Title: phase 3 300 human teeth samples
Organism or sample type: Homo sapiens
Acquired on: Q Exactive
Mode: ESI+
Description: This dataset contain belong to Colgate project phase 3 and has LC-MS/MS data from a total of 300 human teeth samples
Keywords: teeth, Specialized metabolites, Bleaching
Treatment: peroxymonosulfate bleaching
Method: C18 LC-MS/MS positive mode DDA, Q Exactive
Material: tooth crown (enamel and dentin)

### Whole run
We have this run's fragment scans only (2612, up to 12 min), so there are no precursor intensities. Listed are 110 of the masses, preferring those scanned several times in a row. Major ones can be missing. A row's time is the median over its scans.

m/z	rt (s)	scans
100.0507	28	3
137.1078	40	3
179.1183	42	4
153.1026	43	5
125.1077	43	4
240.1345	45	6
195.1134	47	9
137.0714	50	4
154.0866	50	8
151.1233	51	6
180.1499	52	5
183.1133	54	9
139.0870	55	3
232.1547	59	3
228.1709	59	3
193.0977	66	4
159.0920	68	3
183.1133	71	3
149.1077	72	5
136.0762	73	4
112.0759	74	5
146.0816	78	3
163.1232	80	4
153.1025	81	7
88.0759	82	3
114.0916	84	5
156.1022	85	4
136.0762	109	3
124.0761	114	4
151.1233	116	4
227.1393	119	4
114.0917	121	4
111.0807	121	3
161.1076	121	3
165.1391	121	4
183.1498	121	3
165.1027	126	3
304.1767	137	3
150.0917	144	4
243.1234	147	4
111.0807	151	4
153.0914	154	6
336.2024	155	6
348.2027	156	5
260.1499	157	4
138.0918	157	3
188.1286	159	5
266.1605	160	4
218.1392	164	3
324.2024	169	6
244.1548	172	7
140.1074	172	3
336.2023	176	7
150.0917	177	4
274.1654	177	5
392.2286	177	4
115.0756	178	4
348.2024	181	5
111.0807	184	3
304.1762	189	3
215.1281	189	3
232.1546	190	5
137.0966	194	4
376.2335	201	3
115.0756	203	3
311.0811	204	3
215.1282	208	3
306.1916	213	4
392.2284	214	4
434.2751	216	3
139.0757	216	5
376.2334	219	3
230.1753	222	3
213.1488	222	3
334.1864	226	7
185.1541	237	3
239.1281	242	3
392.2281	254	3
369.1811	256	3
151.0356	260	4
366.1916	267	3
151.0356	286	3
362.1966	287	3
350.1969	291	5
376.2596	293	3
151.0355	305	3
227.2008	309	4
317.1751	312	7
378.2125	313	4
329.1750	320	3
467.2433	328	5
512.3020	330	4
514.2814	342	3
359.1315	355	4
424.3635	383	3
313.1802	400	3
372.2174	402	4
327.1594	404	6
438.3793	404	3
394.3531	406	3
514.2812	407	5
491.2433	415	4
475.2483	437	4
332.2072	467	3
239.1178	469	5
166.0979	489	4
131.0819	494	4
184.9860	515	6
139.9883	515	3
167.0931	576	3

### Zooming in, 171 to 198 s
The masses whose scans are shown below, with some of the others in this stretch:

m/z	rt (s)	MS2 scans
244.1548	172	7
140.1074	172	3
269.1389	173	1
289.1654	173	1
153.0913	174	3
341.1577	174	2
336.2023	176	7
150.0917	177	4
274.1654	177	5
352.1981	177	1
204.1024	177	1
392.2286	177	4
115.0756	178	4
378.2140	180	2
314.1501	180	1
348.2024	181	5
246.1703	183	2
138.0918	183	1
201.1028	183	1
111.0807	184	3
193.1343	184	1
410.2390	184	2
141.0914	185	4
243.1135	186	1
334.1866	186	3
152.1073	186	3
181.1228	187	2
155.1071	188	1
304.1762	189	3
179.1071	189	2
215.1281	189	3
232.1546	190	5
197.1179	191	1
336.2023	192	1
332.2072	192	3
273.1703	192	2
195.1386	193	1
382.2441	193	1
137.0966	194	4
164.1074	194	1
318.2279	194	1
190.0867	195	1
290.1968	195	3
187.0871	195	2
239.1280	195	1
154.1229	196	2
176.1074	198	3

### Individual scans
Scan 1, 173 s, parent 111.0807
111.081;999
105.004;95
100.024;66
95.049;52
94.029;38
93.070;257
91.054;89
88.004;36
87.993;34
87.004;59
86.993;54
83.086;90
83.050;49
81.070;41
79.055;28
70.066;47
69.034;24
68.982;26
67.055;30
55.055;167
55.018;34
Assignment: Precursor loses H2O to 93.070, CO to 83.086, C2H4 to 83.050, CH2O to 81.070. Small ions: 95.049 C6H7O+, 93.070 C7H9+, 83.086 C6H11+, 83.050 C5H7O+, 81.070 C6H9+, 79.055 C6H7+, 70.066 C4H8N+, 69.034 C4H5O+, 67.055 C5H7+, 55.055 C4H7+, 55.018 C3H3O+. Often a marker: 70.066 (proline immonium); isomers are possible. No formula scored well. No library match.

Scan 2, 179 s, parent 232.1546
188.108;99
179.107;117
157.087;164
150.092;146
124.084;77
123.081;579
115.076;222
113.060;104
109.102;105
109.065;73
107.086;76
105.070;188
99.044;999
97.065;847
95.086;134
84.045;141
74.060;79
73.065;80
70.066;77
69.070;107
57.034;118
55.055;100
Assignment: Ion formula C11H22NO4+; adduct and structure open. Confidence 1.00.
Fragment ions: 179.107: C11H15O2+ loss of 2 H2O + NH3; 157.087: C8H13O3+ loss of C3H9NO; 150.092: C9H12NO+; 115.076: C6H11O2+ loss of C5H11NO2; 113.060: C6H9O2+ loss of C5H13NO2; 109.102: C8H13+ loss of C3H9NO4; 109.065: C7H9O+; 107.086: C8H11+; 105.070: C8H9+; 99.044: C5H7O2+ loss of C6H15NO2; 97.065: C6H9O+ loss of C5H13NO3; 95.086: C7H11+ loss of C4H11NO4; 73.065: C4H9O+ loss of C7H13NO3; 69.070: C5H9+ loss of C6H13NO4; 57.034: C3H5O+ loss of C8H17NO3; 55.055: C4H7+ loss of C7H15NO4

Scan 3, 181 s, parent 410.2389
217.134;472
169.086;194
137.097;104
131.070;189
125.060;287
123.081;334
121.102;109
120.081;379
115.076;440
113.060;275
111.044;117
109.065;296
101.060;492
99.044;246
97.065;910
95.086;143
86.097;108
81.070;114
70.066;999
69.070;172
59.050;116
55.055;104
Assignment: Ion formula C18H36NO9+; adduct and structure open. Confidence 0.91.
Fragment ions: 169.086: C9H13O3+; 137.097: C9H13O+; 131.070: C6H11O3+; 125.060: C7H9O2+; 121.102: C9H13+; 115.076: C6H11O2+; 113.060: C6H9O2+; 111.044: C6H7O2+; 109.065: C7H9O+; 101.060: C5H9O2+; 99.044: C5H7O2+; 97.065: C6H9O+; 95.086: C7H11+; 81.070: C6H9+; 69.070: C5H9+; 59.050: C3H7O+; 55.055: C4H7+

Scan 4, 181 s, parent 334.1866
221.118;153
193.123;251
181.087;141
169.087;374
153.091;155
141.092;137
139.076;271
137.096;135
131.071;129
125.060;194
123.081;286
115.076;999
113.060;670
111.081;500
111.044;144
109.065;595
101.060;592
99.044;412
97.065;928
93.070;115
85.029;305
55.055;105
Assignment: Ion formula C15H28NO7+; adduct and structure open. Confidence 0.98.
Fragment ions: 221.118: C13H17O3+; 193.123: C12H17O2+; 181.087: C10H13O3+; 169.087: C9H13O3+ loss of C6H15NO4; 153.091: C9H13O2+ loss of C6H15NO5; 141.092: C8H13O2+ loss of C7H15NO5; 139.076: C8H11O2+ loss of C7H17NO5; 137.096: C9H13O+ loss of C6H15NO6; 131.071: C6H11O3+; 125.060: C7H9O2+; 115.076: C6H11O2+; 113.060: C6H9O2+; 111.081: C7H11O+; 111.044: C6H7O2+; 109.065: C7H9O+; 101.060: C5H9O2+; 99.044: C5H7O2+; 97.065: C6H9O+; 93.070: C7H9+; 85.029: C4H5O2+; 55.055: C4H7+

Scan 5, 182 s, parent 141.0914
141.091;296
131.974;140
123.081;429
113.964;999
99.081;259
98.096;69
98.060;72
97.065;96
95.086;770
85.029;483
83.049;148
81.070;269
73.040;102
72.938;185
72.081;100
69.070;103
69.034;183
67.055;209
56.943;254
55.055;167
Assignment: C8H13O2+; most likely C8H12O2 as [M+H]+. No structure assigned. Confidence 0.87.
Fragment ions: 141.091: C8H13O2+ precursor; 99.081: C6H11O+ loss of C2H2O; 97.065: C6H9O+ loss of C2H4O; 95.086: C7H11+ loss of CH2O2; 85.029: C4H5O2+ loss of C4H8; 83.049: C5H7O+ loss of C3H6O; 81.070: C6H9+ loss of C2H4O2; 69.070: C5H9+ loss of C3H4O2; 69.034: C4H5O+ loss of C4H8O; 67.055: C5H7+ loss of C3H6O2; 55.055: C4H7+ loss of C4H6O2
Possible structures for C8H12O2 [M+H]+ (probability): 6-methylhept-5-ene-2,4-dione, CC(=O)CC(=O)C=C(C)C 0.19; Dimedone, CC1(C)CC(=O)CC(=O)C1 0.10; 2,2,6-trimethyl-3H-pyran-4-one, CC1=CC(=O)CC(C)(C)O1 0.07; other 0.64

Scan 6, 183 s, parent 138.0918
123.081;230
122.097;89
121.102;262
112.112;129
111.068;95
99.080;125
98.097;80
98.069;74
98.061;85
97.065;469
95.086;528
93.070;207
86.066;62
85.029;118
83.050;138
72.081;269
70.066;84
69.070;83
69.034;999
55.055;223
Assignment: Ion formula C8H12NO+; adduct and structure open. Confidence 0.96.
Fragment ions: 99.080: C6H11O+ loss of C2HN; 98.061: C5H8NO+ loss of C3H4; 97.065: C6H9O+ loss of C2H3N; 95.086: C7H11+ loss of HNCO; 93.070: C7H9+ loss of CH3NO; 83.050: C5H7O+ loss of C3H5N; 72.081: C4H10N+ loss of C4H2O; 70.066: C4H8N+ loss of C4H4O; 69.070: C5H9+ loss of C3H3NO; 69.034: C4H5O+ loss of C4H7N; 55.055: C4H7+ loss of C4H5NO

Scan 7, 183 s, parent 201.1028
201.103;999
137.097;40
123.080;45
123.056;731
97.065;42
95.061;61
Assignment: C12H13N2O+; most likely C12H12N2O as [M+H]+. No structure assigned. Confidence 0.85.
Fragment ions: 201.103: C12H13N2O+ precursor; 123.056: C6H7N2O+ loss of C6H6; 97.065: C6H9O+ loss of C6H4N2; 95.061: C5H7N2+ loss of C7H6O

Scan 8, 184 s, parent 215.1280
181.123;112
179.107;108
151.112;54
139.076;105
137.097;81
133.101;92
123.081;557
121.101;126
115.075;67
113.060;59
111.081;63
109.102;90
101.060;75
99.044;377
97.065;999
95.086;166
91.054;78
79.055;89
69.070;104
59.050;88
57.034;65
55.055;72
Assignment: Ion formula C11H19O4+; adduct and structure open. Confidence 0.96.
Fragment ions: 179.107: C11H15O2+ loss of 2 H2O; 151.112: C10H15O+ loss of CH2O2 + H2O; 139.076: C8H11O2+ loss of C3H8O2; 137.097: C9H13O+ loss of C2H6O3; 133.101: C10H13+; 121.101: C9H13+ loss of C2H6O4; 115.075: C6H11O2+ loss of C5H8O2; 113.060: C6H9O2+ loss of C5H10O2; 111.081: C7H11O+ loss of C4H8O3; 109.102: C8H13+ loss of C3H6O4; 101.060: C5H9O2+ loss of C6H10O2; 99.044: C5H7O2+ loss of C6H12O2; 97.065: C6H9O+ loss of C5H10O3; 95.086: C7H11+ loss of C4H8O4; 91.054: C7H7+; 79.055: C6H7+ loss of C5H12O4; 69.070: C5H9+ loss of C6H10O4; 59.050: C3H7O+ loss of C8H12O3; 57.034: C3H5O+ loss of C8H14O3; 55.055: C4H7+ loss of C7H12O4

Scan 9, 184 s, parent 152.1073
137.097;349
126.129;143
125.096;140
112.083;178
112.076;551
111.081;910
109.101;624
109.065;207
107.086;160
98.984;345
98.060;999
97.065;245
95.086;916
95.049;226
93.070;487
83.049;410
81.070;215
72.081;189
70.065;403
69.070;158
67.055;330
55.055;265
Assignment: Ion formula C9H14NO+; adduct and structure open. Confidence 0.97.
Fragment ions: 125.096: C8H13O+ loss of HCN; 112.076: C6H10NO+ loss of C3H4; 111.081: C7H11O+ loss of C2H3N; 109.101: C8H13+ loss of HNCO; 109.065: C7H9O+ loss of C2H5N; 107.086: C8H11+ loss of CH3NO; 98.060: C5H8NO+ loss of C4H6; 97.065: C6H9O+ loss of C3H5N; 95.086: C7H11+ loss of C2H3NO; 95.049: C6H7O+ loss of C3H7N; 93.070: C7H9+ loss of C2H5NO; 83.049: C5H7O+ loss of C4H7N; 81.070: C6H9+ loss of C3H5NO; 72.081: C4H10N+ loss of C5H4O; 70.065: C4H8N+ loss of C5H6O; 69.070: C5H9+ loss of C4H5NO; 67.055: C5H7+ loss of C4H7NO; 55.055: C4H7+ loss of C5H7NO

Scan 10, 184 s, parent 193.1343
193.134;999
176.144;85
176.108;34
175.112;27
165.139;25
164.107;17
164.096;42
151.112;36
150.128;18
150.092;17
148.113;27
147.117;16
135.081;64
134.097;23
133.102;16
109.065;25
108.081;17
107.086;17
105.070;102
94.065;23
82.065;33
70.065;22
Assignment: Ion formula probably C11H17N2O+. Confidence 0.75.
Fragment ions: 193.134: C11H17N2O+ precursor; 176.108: C11H14NO+ loss of NH3; 165.139: C10H17N2+ loss of CO; 164.107: C10H14NO+ loss of CH3N; 164.096: C9H12N2O+•; 151.112: C10H15O+ loss of CH2N2; 150.128: C10H16N+ loss of HNCO; 150.092: C9H12NO+ loss of C2H5N; 148.113: C10H14N+ loss of CH3NO; 135.081: C9H11O+ loss of C2H6N2; 134.097: C9H12N+ loss of C2H5NO; 133.102: C10H13+ loss of CH4N2O; 109.065: C7H9O+ loss of C4H8N2; 108.081: C7H10N+ loss of C4H7NO; 107.086: C8H11+ loss of C3H6N2O; 105.070: C8H9+ loss of C3H8N2O; 94.065: C6H8N+ loss of C5H9NO; 82.065: C5H8N+ loss of C6H9NO; 70.065: C4H8N+ loss of C7H9NO

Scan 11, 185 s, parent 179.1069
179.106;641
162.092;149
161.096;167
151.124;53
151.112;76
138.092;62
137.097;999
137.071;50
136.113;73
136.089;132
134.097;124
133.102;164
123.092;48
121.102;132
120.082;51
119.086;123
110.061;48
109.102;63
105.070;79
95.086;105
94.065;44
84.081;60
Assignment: Ion formula C11H15O2+; adduct and structure open. Confidence 1.00.
Fragment ions: 179.106: C11H15O2+ precursor; 161.096: C11H13O+ loss of H2O; 151.112: C10H15O+ loss of CO; 137.097: C9H13O+ loss of C2H2O; 136.089: C9H12O+•; 133.102: C10H13+ loss of CH2O2; 121.102: C9H13+ loss of C2H2O2; 119.086: C9H11+ loss of C2H4O2; 109.102: C8H13+ loss of C3H2O2; 105.070: C8H9+ loss of C3H6O2; 95.086: C7H11+ loss of C4H4O2

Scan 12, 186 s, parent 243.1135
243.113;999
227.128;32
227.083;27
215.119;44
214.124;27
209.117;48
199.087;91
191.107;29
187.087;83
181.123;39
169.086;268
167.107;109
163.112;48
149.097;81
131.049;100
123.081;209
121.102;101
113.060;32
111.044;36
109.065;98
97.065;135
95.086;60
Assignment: C14H15N2O2+; most likely C14H14N2O2 as [M+H]+. No structure assigned. This scan alone may not settle the call. Confidence 0.82.
Fragment ions: 243.113: C14H15N2O2+ precursor; 227.083: C13H11N2O2+ loss of CH4; 215.119: C13H15N2O+ loss of CO; 199.087: C12H11N2O+ loss of C2H4O; 187.087: C11H11N2O+ loss of C3H4O; 149.097: C10H13O+ loss of C4H2N2O; 131.049: C9H7O+ loss of C5H8N2O; 113.060: C6H9O2+ loss of C8H6N2; 111.044: C6H7O2+ loss of C8H8N2; 109.065: C7H9O+ loss of C7H6N2O; 97.065: C6H9O+ loss of C8H6N2O; 95.086: C7H11+ loss of C7H4N2O2
Possible structures (probability): cyclo(tyrosyl-prolyl), O=C1NC(Cc2ccc(O)cc2)C(=O)N2CCCC12 as [M+H-H2O]+ 0.10; O=C1NC(=Cc2ccccc2)C(=O)N2CCCC12 as [M+H]+ 0.03; other 0.87

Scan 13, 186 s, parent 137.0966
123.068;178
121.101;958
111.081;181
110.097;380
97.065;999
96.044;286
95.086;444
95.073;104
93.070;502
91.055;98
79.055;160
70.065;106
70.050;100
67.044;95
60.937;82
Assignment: Precursor loses C2H2O to 95.086. Small ions: 121.101 C9H13+, 111.081 C7H11O+, 97.065 C6H9O+, 95.086 C7H11+, 93.070 C7H9+, 91.055 C7H7+, 79.055 C6H7+, 70.065 C4H8N+. No formula scored well. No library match.

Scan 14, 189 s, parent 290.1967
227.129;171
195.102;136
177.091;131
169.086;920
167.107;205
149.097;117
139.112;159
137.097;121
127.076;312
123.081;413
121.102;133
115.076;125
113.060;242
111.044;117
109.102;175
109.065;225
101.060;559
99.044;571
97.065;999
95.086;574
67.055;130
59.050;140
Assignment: C14H28NO5+; most likely C14H24O5 as [M+NH4]+. No structure assigned. Confidence 0.88.
Fragment ions: 227.129: C12H19O4+; 195.102: C11H15O3+; 177.091: C11H13O2+; 149.097: C10H13O+; 139.112: C9H15O+ loss of C5H13NO4; 137.097: C9H13O+; 127.076: C7H11O2+ loss of C7H17NO3; 121.102: C9H13+; 115.076: C6H11O2+ loss of C8H17NO3; 113.060: C6H9O2+ loss of C8H19NO3; 111.044: C6H7O2+; 109.102: C8H13+ loss of C6H15NO5; 109.065: C7H9O+; 101.060: C5H9O2+ loss of C9H19NO3; 99.044: C5H7O2+ loss of C9H21NO3; 97.065: C6H9O+ loss of C8H19NO4; 95.086: C7H11+ loss of C7H17NO5; 67.055: C5H7+; 59.050: C3H7O+

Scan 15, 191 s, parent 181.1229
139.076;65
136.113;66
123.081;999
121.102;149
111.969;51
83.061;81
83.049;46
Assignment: C11H17O2+; most likely C11H16O2 as [M+H]+. No structure assigned. Confidence 0.92.
Fragment ions: 139.076: C8H11O2+ loss of C3H6; 121.102: C9H13+ loss of C2H4O2; 83.049: C5H7O+ loss of C6H10O
Possible structures for C11H16O2 [M+H]+ (probability): 3,4,4-trimethyl-5-(2-oxopropyl)cyclopent-2-en-1-one, CC(=O)CC1C(=O)C=C(C)C1(C)C 0.07; 3-methyl-2-(3-oxobutyl)cyclohex-2-en-1-one, CC(=O)CCC1=C(C)CCCC1=O 0.06; other 0.87

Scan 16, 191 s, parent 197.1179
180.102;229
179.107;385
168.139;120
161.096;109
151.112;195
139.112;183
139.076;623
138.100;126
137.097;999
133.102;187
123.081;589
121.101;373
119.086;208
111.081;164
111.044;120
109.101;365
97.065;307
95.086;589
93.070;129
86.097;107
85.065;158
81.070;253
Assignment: Precursor loses H2O to 179.107, CH2O2 to 151.112, C2H4O2 to 137.097, CH2O2 + H2O to 133.102. Small ions: 151.112 C10H15O+, 139.112 C9H15O+, 139.076 C8H11O2+, 137.097 C9H13O+, 133.102 C10H13+, 121.101 C9H13+, 119.086 C9H11+, 111.081 C7H11O+, 111.044 C6H7O2+, 109.101 C8H13+, 97.065 C6H9O+, 95.086 C7H11+, 93.070 C7H9+, 86.097 C5H12N+, 85.065 C5H9O+, 81.070 C6H9+. No formula scored well. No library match.

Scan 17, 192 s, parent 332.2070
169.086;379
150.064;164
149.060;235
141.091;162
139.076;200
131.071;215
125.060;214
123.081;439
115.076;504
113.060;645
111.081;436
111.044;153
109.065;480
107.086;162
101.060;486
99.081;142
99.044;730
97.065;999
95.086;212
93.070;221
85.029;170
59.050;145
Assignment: C16H30NO6+; most likely C16H26O6 as [M+NH4]+. No structure assigned. Confidence 0.86.
Fragment ions: 169.086: C9H13O3+ loss of C7H17NO3; 149.060: C9H9O2+; 141.091: C8H13O2+ loss of C8H17NO4; 139.076: C8H11O2+ loss of C8H19NO4; 131.071: C6H11O3+; 125.060: C7H9O2+; 115.076: C6H11O2+; 113.060: C6H9O2+; 111.081: C7H11O+; 111.044: C6H7O2+; 109.065: C7H9O+; 107.086: C8H11+; 101.060: C5H9O2+; 99.081: C6H11O+; 99.044: C5H7O2+; 97.065: C6H9O+; 95.086: C7H11+; 93.070: C7H9+; 85.029: C4H5O2+; 59.050: C3H7O+

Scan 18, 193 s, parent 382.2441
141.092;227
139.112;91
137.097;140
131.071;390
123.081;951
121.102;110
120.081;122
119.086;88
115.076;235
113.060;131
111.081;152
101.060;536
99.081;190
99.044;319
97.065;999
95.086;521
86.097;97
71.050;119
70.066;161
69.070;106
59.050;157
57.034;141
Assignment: C17H36NO8+; most likely C17H32O8 as [M+NH4]+. No structure assigned. Confidence 0.78.
Fragment ions: 141.092: C8H13O2+; 139.112: C9H15O+; 137.097: C9H13O+; 131.071: C6H11O3+; 121.102: C9H13+; 119.086: C9H11+; 115.076: C6H11O2+; 113.060: C6H9O2+; 111.081: C7H11O+; 101.060: C5H9O2+; 99.081: C6H11O+; 99.044: C5H7O2+; 97.065: C6H9O+; 95.086: C7H11+; 71.050: C4H7O+; 69.070: C5H9+; 59.050: C3H7O+; 57.034: C3H5O+

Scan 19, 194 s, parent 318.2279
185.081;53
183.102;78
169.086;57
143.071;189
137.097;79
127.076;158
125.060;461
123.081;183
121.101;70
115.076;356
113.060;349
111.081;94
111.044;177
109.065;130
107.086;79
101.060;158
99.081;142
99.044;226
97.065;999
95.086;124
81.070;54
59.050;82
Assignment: C16H32NO5+; most likely C16H28O5 as [M+NH4]+. No structure assigned. Confidence 0.88.
Fragment ions: 169.086: C9H13O3+; 143.071: C7H11O3+ loss of C9H21NO2; 137.097: C9H13O+; 127.076: C7H11O2+ loss of C9H21NO3; 125.060: C7H9O2+; 121.101: C9H13+; 115.076: C6H11O2+; 113.060: C6H9O2+; 111.081: C7H11O+; 111.044: C6H7O2+; 109.065: C7H9O+; 107.086: C8H11+; 101.060: C5H9O2+; 99.081: C6H11O+; 99.044: C5H7O2+; 97.065: C6H9O+; 95.086: C7H11+; 81.070: C6H9+; 59.050: C3H7O+

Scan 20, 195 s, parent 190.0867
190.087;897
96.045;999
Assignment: C11H12NO2+; most likely C11H11NO2 as [M+H]+. No structure assigned. Confidence 0.74.
Fragment ions: 190.087: C11H12NO2+ precursor; 96.045: C5H6NO+ loss of C6H6O

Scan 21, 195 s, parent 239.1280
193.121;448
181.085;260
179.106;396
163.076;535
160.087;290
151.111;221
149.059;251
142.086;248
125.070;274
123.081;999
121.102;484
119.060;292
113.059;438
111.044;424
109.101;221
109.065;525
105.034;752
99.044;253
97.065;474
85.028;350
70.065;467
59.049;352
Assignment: Precursor loses C2H4O2 to 179.106. Small ions: 121.102 C9H13+, 109.101 C8H13+, 109.065 C7H9O+, 97.065 C6H9O+, 85.028 C4H5O2+, 70.065 C4H8N+, 59.049 C3H7O+. Often a marker: 70.065 (proline immonium); isomers are possible. No formula scored well. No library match.

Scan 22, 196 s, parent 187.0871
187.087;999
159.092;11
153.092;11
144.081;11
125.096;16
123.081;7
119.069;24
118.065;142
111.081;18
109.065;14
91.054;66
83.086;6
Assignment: Ion formula probably C11H11N2O+. Confidence 0.83.
Fragment ions: 187.087: C11H11N2O+ precursor; 159.092: C10H11N2+ loss of CO; 144.081: C10H10N+ loss of HNCO; 118.065: C8H8N+ loss of C3H3NO; 109.065: C7H9O+ loss of C4H2N2; 91.054: C7H7+ loss of C4H4N2O

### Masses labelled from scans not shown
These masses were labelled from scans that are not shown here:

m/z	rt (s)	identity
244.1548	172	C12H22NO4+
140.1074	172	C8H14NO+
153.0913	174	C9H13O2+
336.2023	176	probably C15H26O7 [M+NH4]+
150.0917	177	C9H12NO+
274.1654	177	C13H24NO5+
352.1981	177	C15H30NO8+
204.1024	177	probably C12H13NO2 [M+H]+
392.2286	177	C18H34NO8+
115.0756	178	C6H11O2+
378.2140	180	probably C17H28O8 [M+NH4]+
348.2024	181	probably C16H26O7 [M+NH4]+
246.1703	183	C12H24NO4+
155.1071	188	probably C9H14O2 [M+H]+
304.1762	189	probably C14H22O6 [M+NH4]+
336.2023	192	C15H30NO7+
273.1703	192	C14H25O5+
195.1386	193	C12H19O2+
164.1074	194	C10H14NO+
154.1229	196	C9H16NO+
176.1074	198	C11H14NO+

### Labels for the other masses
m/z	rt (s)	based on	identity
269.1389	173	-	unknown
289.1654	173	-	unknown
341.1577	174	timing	probably [M+Na]+ of the molecule that gives 336.2023 (C15H26O7)
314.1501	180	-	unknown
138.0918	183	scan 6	C8H12NO+
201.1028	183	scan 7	probably C12H12N2O [M+H]+
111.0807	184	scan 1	unknown
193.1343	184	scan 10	tentatively C11H17N2O+
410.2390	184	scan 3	C18H36NO9+
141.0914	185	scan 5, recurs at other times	probably C8H12O2 [M+H]+ (perhaps background, or a peak's tail)
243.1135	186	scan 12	probably C14H14N2O2 [M+H]+
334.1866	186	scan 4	C15H28NO7+
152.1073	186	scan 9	C9H14NO+
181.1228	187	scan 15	probably C11H16O2 [M+H]+
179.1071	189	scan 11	C11H15O2+
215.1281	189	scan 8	C11H19O4+
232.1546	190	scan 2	C11H22NO4+
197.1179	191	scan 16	unknown
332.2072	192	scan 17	probably C16H26O6 [M+NH4]+
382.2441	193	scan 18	probably C17H32O8 [M+NH4]+
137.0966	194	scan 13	unknown
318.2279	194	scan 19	probably C16H28O5 [M+NH4]+
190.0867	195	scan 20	probably C11H11NO2 [M+H]+
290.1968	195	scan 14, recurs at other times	probably C14H24O5 [M+NH4]+ (perhaps background, or a peak's tail)
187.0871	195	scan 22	tentatively C11H11N2O+
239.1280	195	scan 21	unknown

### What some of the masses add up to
- At 176 s, 2 masses probably come from one molecule, C15H26O7: 336.2023 [M+NH4]+ and 341.1577 [M+Na]+.